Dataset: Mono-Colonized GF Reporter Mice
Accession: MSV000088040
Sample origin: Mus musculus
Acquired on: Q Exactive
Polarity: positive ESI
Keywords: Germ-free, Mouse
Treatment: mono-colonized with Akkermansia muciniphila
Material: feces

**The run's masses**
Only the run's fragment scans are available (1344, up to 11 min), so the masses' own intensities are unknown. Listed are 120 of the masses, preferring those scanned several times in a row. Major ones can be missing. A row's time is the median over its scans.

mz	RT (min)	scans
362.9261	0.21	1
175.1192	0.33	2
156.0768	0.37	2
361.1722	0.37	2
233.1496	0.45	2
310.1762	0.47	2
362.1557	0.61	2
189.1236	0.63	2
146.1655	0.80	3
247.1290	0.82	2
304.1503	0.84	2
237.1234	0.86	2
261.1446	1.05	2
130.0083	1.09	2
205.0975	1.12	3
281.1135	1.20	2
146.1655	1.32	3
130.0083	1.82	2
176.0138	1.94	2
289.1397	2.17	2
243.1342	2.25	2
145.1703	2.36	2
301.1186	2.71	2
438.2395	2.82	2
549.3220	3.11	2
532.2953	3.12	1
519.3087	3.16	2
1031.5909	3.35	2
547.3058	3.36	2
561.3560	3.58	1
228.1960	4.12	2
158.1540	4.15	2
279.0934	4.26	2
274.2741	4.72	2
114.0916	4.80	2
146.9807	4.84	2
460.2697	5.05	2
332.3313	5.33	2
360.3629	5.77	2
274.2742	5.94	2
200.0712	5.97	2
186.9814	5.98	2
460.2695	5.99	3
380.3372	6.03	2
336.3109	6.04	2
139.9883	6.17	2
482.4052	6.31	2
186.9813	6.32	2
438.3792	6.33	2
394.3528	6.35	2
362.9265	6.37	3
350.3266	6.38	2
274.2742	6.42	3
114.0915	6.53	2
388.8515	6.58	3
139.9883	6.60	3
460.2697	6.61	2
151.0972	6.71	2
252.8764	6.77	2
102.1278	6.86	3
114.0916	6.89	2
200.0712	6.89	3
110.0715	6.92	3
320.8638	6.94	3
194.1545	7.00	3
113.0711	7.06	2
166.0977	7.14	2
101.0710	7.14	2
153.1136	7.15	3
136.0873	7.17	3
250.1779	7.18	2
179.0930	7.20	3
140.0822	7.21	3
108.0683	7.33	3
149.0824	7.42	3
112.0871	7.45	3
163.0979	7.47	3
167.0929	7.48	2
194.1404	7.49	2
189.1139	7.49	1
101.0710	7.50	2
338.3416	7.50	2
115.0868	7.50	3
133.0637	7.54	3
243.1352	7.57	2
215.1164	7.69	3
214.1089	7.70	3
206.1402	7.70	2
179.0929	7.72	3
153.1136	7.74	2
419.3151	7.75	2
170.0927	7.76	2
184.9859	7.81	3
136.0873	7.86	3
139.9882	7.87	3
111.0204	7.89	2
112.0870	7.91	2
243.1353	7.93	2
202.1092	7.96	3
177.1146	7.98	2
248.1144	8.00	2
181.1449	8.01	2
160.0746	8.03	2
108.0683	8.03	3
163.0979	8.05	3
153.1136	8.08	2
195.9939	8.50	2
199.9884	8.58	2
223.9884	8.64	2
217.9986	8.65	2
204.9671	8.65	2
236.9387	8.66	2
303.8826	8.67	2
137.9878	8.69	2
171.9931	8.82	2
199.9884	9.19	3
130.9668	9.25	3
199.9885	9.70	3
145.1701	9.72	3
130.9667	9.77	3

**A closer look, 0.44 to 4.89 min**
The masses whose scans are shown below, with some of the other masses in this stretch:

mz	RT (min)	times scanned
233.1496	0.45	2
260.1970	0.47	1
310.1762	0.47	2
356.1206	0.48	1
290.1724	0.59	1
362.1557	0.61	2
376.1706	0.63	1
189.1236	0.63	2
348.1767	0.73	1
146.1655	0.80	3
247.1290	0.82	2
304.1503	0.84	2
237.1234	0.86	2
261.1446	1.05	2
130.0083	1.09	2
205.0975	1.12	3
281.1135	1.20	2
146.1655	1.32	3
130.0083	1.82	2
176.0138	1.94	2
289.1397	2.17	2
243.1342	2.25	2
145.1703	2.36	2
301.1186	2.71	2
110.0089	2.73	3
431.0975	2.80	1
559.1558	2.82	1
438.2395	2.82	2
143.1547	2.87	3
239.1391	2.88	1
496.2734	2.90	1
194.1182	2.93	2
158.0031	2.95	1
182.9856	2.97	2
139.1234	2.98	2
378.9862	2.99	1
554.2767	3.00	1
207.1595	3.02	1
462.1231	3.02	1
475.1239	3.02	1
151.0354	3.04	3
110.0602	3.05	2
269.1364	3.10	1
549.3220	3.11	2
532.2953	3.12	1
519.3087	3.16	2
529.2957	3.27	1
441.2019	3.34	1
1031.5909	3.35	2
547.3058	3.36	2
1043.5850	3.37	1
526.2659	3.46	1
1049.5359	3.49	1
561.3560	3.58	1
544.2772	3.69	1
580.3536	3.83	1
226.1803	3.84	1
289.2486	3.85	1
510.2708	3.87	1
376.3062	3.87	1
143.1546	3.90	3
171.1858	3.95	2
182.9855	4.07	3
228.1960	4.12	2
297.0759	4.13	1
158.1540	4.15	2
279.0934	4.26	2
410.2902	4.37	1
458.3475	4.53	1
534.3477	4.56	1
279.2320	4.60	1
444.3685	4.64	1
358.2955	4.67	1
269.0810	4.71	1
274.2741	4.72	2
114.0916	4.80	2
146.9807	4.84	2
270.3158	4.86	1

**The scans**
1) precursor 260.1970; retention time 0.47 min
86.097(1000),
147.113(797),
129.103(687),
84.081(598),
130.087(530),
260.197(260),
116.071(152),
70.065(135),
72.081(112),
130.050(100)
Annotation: C12H26N3O3+; most likely C12H25N3O3 as [M+H]+. No structure assigned. (p = 0.97). Class: Carboxylic acids and derivatives.
Structure candidates for C12H25N3O3 [M+H]+, most likely first:
isoleucyl-lysine, CCC(C)C(N)C(=O)NC(CCCCN)C(=O)O, p=20%
leucyllysine, CC(C)CC(N)C(=O)NC(CCCCN)C(=O)O, p=12%
none of these, p=68%

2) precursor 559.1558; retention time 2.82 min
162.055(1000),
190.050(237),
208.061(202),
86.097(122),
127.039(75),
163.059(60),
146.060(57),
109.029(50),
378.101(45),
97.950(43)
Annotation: Low-mass fragments fit 127.039 C6H7O3+, 86.097 C5H12N+. Formula candidates: C26H27N2O12+, score 0.19.

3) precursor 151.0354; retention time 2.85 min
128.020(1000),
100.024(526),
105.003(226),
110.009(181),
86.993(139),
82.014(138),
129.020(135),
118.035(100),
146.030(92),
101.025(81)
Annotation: Likely magnesium adduct ion: MgC5H7N2O2+. (p = 0.79)

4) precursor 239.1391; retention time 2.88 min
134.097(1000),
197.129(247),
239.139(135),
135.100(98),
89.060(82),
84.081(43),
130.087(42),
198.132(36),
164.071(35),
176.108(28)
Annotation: Precursor loses C2H2O to 197.129. Peaks explained: 197.129 C10H17N2O2+, 134.097 C9H12N+. Best ion formula, uncertain: C12H19N2O3+. (p = 0.72). Class: Carboxylic acids and derivatives.
Structure candidates for C12H18N2O3 [M+H]+, most likely first:
CC(=O)NC(CCCCn1cccc1)C(=O)O (in silico), p=17%
none of these, p=83%

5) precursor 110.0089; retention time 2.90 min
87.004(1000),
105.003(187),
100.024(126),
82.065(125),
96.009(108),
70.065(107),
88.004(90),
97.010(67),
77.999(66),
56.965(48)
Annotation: Likely magnesium adduct ion: MgC3H4NO2+. (p = 0.94)

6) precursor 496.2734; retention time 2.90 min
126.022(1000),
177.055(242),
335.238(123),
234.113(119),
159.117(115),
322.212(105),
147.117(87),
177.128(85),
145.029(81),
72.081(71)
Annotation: Fragment formulas: 335.238 C24H31O+, 177.055 C10H9O3+, 126.022 C2H8NO3S+. C26H42NO6S+; most likely C26H41NO6S as [M+H]+. No structure assigned. (p = 0.70). Class: Steroids and steroid derivatives.
Structure candidates for C26H41NO6S [M+H]+, most likely first:
CC(CCC(=O)NCCS(=O)(=O)O)C1CCC2C3CCC4CC(=O)CCC4(C)C3=CC(O)C12C (in silico), p=4%
CC(CCC(=O)NCCS(=O)(=O)O)C1CCC2C3C(=O)CC4CC(=O)CCC4(C)C3CCC12C (in silico), p=3%
CC(CCC(=O)NCCS(=O)(=O)O)C1CCC2C3CC(=O)C4CC(=O)CCC4(C)C3CCC12C (in silico), p=3%
none of these, p=90%

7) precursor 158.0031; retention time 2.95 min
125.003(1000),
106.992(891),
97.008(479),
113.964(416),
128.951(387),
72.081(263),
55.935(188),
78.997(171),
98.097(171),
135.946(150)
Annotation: No annotation.

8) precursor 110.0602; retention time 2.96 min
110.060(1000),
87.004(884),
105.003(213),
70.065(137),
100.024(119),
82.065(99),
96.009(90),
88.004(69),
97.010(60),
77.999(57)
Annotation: Precursor loses CO to 82.065. Best ion formula, uncertain: C6H8NO+. The call may need more than this one scan. Some main peaks are unassigned, so the spectrum may be mixed.

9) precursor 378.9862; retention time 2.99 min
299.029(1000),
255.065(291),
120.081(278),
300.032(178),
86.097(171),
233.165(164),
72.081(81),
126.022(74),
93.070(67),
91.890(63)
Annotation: Precursor loses SO3 to 299.029. Low-mass fragments fit 120.081 C8H10N+, 93.070 C7H9+, 86.097 C5H12N+, 72.081 C4H10N+. Possible markers: 120.081 (phenylalanine immonium), 86.097 (leucine or isoleucine immonium).

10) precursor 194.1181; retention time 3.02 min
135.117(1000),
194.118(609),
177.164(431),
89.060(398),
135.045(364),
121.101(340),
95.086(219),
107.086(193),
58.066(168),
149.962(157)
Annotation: Precursor loses C3H9N to 135.045. Best ion formula, uncertain: C11H16NO2+. A better scan would help confirm this. (p = 0.71)

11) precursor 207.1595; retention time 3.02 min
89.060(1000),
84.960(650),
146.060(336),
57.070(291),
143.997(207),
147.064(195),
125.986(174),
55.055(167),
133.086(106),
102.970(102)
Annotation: Fragments: 89.060 C4H9O2+, 57.070 C4H9+. Likely Triethylene glycol monobutyl ether, CCCCOCCOCCOCCO (C10H22O4, [M+H]+). Some main peaks are unassigned, so the spectrum may be mixed.

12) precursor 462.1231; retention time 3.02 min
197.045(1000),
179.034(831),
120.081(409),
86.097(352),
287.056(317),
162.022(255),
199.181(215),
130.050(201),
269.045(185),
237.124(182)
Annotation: Low-mass fragments fit 130.050 C5H8NO3+, 120.081 C8H10N+, 86.097 C5H12N+. Possible markers: 120.081 (phenylalanine immonium), 86.097 (leucine or isoleucine immonium).

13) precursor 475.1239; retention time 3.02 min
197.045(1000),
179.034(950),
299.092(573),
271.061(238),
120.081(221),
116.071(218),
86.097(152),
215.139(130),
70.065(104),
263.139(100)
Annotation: Precursor loses C6H8O6 to 299.092. Low-mass fragments fit 120.081 C8H10N+, 116.071 C5H10NO2+, 86.097 C5H12N+, 70.065 C4H8N+. Possible markers: 120.081 (phenylalanine immonium), 86.097 (leucine or isoleucine immonium).

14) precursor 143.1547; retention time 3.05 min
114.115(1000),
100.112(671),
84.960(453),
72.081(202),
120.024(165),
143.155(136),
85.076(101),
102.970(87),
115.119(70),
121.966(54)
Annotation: C8H19N2+; most likely C8H18N2 as [M+H]+. No structure assigned. (p = 0.74)

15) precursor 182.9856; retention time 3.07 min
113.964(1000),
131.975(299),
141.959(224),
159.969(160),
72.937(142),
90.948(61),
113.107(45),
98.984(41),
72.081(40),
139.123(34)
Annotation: Reads as inorganic or metal-containing ion. (p = 0.80)

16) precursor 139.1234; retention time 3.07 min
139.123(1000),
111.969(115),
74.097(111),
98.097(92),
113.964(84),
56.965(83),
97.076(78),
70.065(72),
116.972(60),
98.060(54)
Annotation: Precursor loses C3H6 to 97.076. Best ion formula, uncertain: C8H15N2+. The call may need more than this one scan.

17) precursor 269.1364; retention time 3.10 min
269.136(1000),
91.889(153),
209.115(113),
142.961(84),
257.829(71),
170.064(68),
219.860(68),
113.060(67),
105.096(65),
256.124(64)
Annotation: Precursor loses C2H4O2 to 209.115. Best ion formula, uncertain: C12H22NaO5+. A better scan would help confirm this.

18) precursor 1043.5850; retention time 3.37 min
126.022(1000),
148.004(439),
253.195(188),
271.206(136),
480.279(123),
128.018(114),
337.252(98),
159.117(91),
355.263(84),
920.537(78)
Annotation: Low-mass fragments fit 159.117 C12H15+.

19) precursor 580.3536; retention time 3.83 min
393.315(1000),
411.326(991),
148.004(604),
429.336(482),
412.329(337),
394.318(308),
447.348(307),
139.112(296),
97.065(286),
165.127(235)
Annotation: Low-mass fragments fit 139.112 C9H15O+, 97.065 C6H9O+.

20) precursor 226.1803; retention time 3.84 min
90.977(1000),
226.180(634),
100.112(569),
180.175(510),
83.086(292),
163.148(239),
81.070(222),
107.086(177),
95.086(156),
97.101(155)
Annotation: Precursor loses CH2O2 to 180.175. Peaks explained: 180.175 C12H22N+, 163.148 C12H19+, 100.112 C6H14N+, 83.086 C6H11+. Best ion formula, uncertain: C13H24NO2+. (p = 0.88)

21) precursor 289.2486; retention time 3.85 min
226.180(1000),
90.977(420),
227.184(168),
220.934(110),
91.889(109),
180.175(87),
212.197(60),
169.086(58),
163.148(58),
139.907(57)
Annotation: Best ion formula, uncertain: C15H33N2O3+. May be an in-source fragment. (p = 0.86)

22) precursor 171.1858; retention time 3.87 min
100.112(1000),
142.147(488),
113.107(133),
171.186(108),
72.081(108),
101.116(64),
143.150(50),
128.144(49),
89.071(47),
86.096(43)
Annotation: C10H23N2+; most likely C10H22N2 as [M+H]+. No structure assigned. (p = 0.89).
Structure candidates for C10H22N2 [M+H]+, most likely first:
N,N,N',N'-tetraethylethene-1,2-diamine, CCN(C=CN(CC)CC)CC, p=17%
none of these, p=83%

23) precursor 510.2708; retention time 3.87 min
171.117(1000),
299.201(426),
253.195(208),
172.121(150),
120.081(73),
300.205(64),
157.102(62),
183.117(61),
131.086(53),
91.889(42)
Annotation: Best ion formula, uncertain: C26H40NO9+. (p = 0.58)

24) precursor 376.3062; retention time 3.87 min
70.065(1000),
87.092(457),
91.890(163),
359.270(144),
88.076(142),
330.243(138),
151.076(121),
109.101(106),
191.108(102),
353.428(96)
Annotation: Best ion formula, uncertain: C20H42NO5+. A better scan would help confirm this. (p = 0.76)

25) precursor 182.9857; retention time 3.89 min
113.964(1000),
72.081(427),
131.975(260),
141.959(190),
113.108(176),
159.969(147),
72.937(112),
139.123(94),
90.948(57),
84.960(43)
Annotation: Reads as inorganic or metal-containing ion. (p = 0.80)

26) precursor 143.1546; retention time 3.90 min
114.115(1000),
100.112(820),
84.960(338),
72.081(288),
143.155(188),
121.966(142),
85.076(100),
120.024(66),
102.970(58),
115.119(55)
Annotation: Peaks explained: 100.112 C6H14N+, 85.076 C4H9N2+, 72.081 C4H10N+. C8H19N2+; most likely C8H18N2 as [M+H]+. No structure assigned. (p = 0.74)

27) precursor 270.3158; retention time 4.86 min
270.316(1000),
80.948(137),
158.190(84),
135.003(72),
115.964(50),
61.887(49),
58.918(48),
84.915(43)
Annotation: Best ion formula, uncertain: C18H40N+.

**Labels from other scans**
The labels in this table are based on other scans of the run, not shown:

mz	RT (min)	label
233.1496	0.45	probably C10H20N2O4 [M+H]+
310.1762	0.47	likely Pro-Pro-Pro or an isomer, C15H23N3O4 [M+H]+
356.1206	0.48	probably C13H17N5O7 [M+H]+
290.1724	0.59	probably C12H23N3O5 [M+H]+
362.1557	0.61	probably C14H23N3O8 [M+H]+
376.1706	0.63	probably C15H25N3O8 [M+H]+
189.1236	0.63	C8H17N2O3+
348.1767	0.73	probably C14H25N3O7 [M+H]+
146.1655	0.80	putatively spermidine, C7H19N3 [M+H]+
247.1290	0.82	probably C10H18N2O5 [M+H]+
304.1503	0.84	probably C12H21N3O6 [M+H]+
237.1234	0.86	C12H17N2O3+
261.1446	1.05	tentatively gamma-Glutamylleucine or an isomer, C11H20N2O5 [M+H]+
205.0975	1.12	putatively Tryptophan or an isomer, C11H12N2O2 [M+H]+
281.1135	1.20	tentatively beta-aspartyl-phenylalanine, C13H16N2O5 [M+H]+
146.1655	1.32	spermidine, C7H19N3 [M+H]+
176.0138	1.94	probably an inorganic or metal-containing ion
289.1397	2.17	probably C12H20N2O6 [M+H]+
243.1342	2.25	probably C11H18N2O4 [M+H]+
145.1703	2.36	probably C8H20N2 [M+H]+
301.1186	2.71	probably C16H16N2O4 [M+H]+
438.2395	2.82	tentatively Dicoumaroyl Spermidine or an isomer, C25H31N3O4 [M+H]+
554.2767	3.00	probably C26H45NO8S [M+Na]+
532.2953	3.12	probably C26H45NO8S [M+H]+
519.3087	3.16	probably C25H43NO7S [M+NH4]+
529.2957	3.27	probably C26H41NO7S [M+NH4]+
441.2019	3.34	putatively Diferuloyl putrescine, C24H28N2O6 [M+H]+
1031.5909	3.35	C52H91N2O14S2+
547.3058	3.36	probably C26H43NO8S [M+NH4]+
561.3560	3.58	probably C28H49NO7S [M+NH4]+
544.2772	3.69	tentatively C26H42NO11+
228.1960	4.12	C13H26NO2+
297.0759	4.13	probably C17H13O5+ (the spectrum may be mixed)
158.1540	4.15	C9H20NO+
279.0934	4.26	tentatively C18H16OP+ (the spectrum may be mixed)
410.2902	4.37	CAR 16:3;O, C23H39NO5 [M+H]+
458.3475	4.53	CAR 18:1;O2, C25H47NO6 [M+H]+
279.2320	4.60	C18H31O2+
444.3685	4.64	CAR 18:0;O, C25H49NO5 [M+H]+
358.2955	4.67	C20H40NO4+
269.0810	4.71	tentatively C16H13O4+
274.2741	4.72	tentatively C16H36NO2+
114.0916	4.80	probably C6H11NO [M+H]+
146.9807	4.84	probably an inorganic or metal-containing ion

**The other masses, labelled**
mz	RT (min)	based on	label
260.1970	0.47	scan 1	probably C12H25N3O3 [M+H]+
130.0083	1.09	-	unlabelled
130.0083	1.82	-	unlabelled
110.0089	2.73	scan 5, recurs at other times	probably a magnesium adduct ion (perhaps background, or a peak's tail)
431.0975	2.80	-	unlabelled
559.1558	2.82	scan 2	unlabelled
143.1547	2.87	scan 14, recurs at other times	probably C8H18N2 [M+H]+ (perhaps background, or a peak's tail)
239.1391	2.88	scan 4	tentatively C12H19N2O3+
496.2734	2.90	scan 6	probably C26H41NO6S [M+H]+
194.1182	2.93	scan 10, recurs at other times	tentatively C11H16NO2+ (perhaps background, or a peak's tail)
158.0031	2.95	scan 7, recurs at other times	unlabelled (perhaps background, or a peak's tail)
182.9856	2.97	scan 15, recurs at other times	probably an inorganic or metal-containing ion (perhaps background, or a peak's tail)
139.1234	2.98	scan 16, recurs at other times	tentatively C8H15N2+ (perhaps background, or a peak's tail)
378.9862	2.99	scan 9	unlabelled
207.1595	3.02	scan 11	likely Triethylene glycol monobutyl ether, C10H22O4 [M+H]+ (the spectrum may be mixed), usually a lab contaminant
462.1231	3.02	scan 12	unlabelled
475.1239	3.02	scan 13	unlabelled
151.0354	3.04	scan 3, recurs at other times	probably a magnesium adduct ion (perhaps background, or a peak's tail)
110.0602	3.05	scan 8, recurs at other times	tentatively C6H8NO+ (the spectrum may be mixed) (perhaps background, or a peak's tail)
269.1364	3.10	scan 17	tentatively C12H22NaO5+
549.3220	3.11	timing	probably [M+NH4]+ of the molecule that gives 532.2953 (C26H45NO8S)
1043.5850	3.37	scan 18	unlabelled
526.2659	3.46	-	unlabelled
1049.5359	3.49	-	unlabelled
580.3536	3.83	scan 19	unlabelled
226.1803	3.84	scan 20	tentatively C13H24NO2+
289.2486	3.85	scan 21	tentatively C15H33N2O3+
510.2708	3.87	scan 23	tentatively C26H40NO9+
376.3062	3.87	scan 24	tentatively C20H42NO5+
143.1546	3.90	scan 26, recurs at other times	probably C8H18N2 [M+H]+ (perhaps background, or a peak's tail)
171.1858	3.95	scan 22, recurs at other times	probably C10H22N2 [M+H]+ (perhaps background, or a peak's tail)
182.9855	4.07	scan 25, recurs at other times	probably an inorganic or metal-containing ion (perhaps background, or a peak's tail)
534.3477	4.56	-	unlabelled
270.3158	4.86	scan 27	tentatively C18H40N+

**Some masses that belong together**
- At 3.12 min, 2 masses probably come from one molecule, C26H45NO8S: 532.2953 [M+H]+ and 549.3220 [M+NH4]+.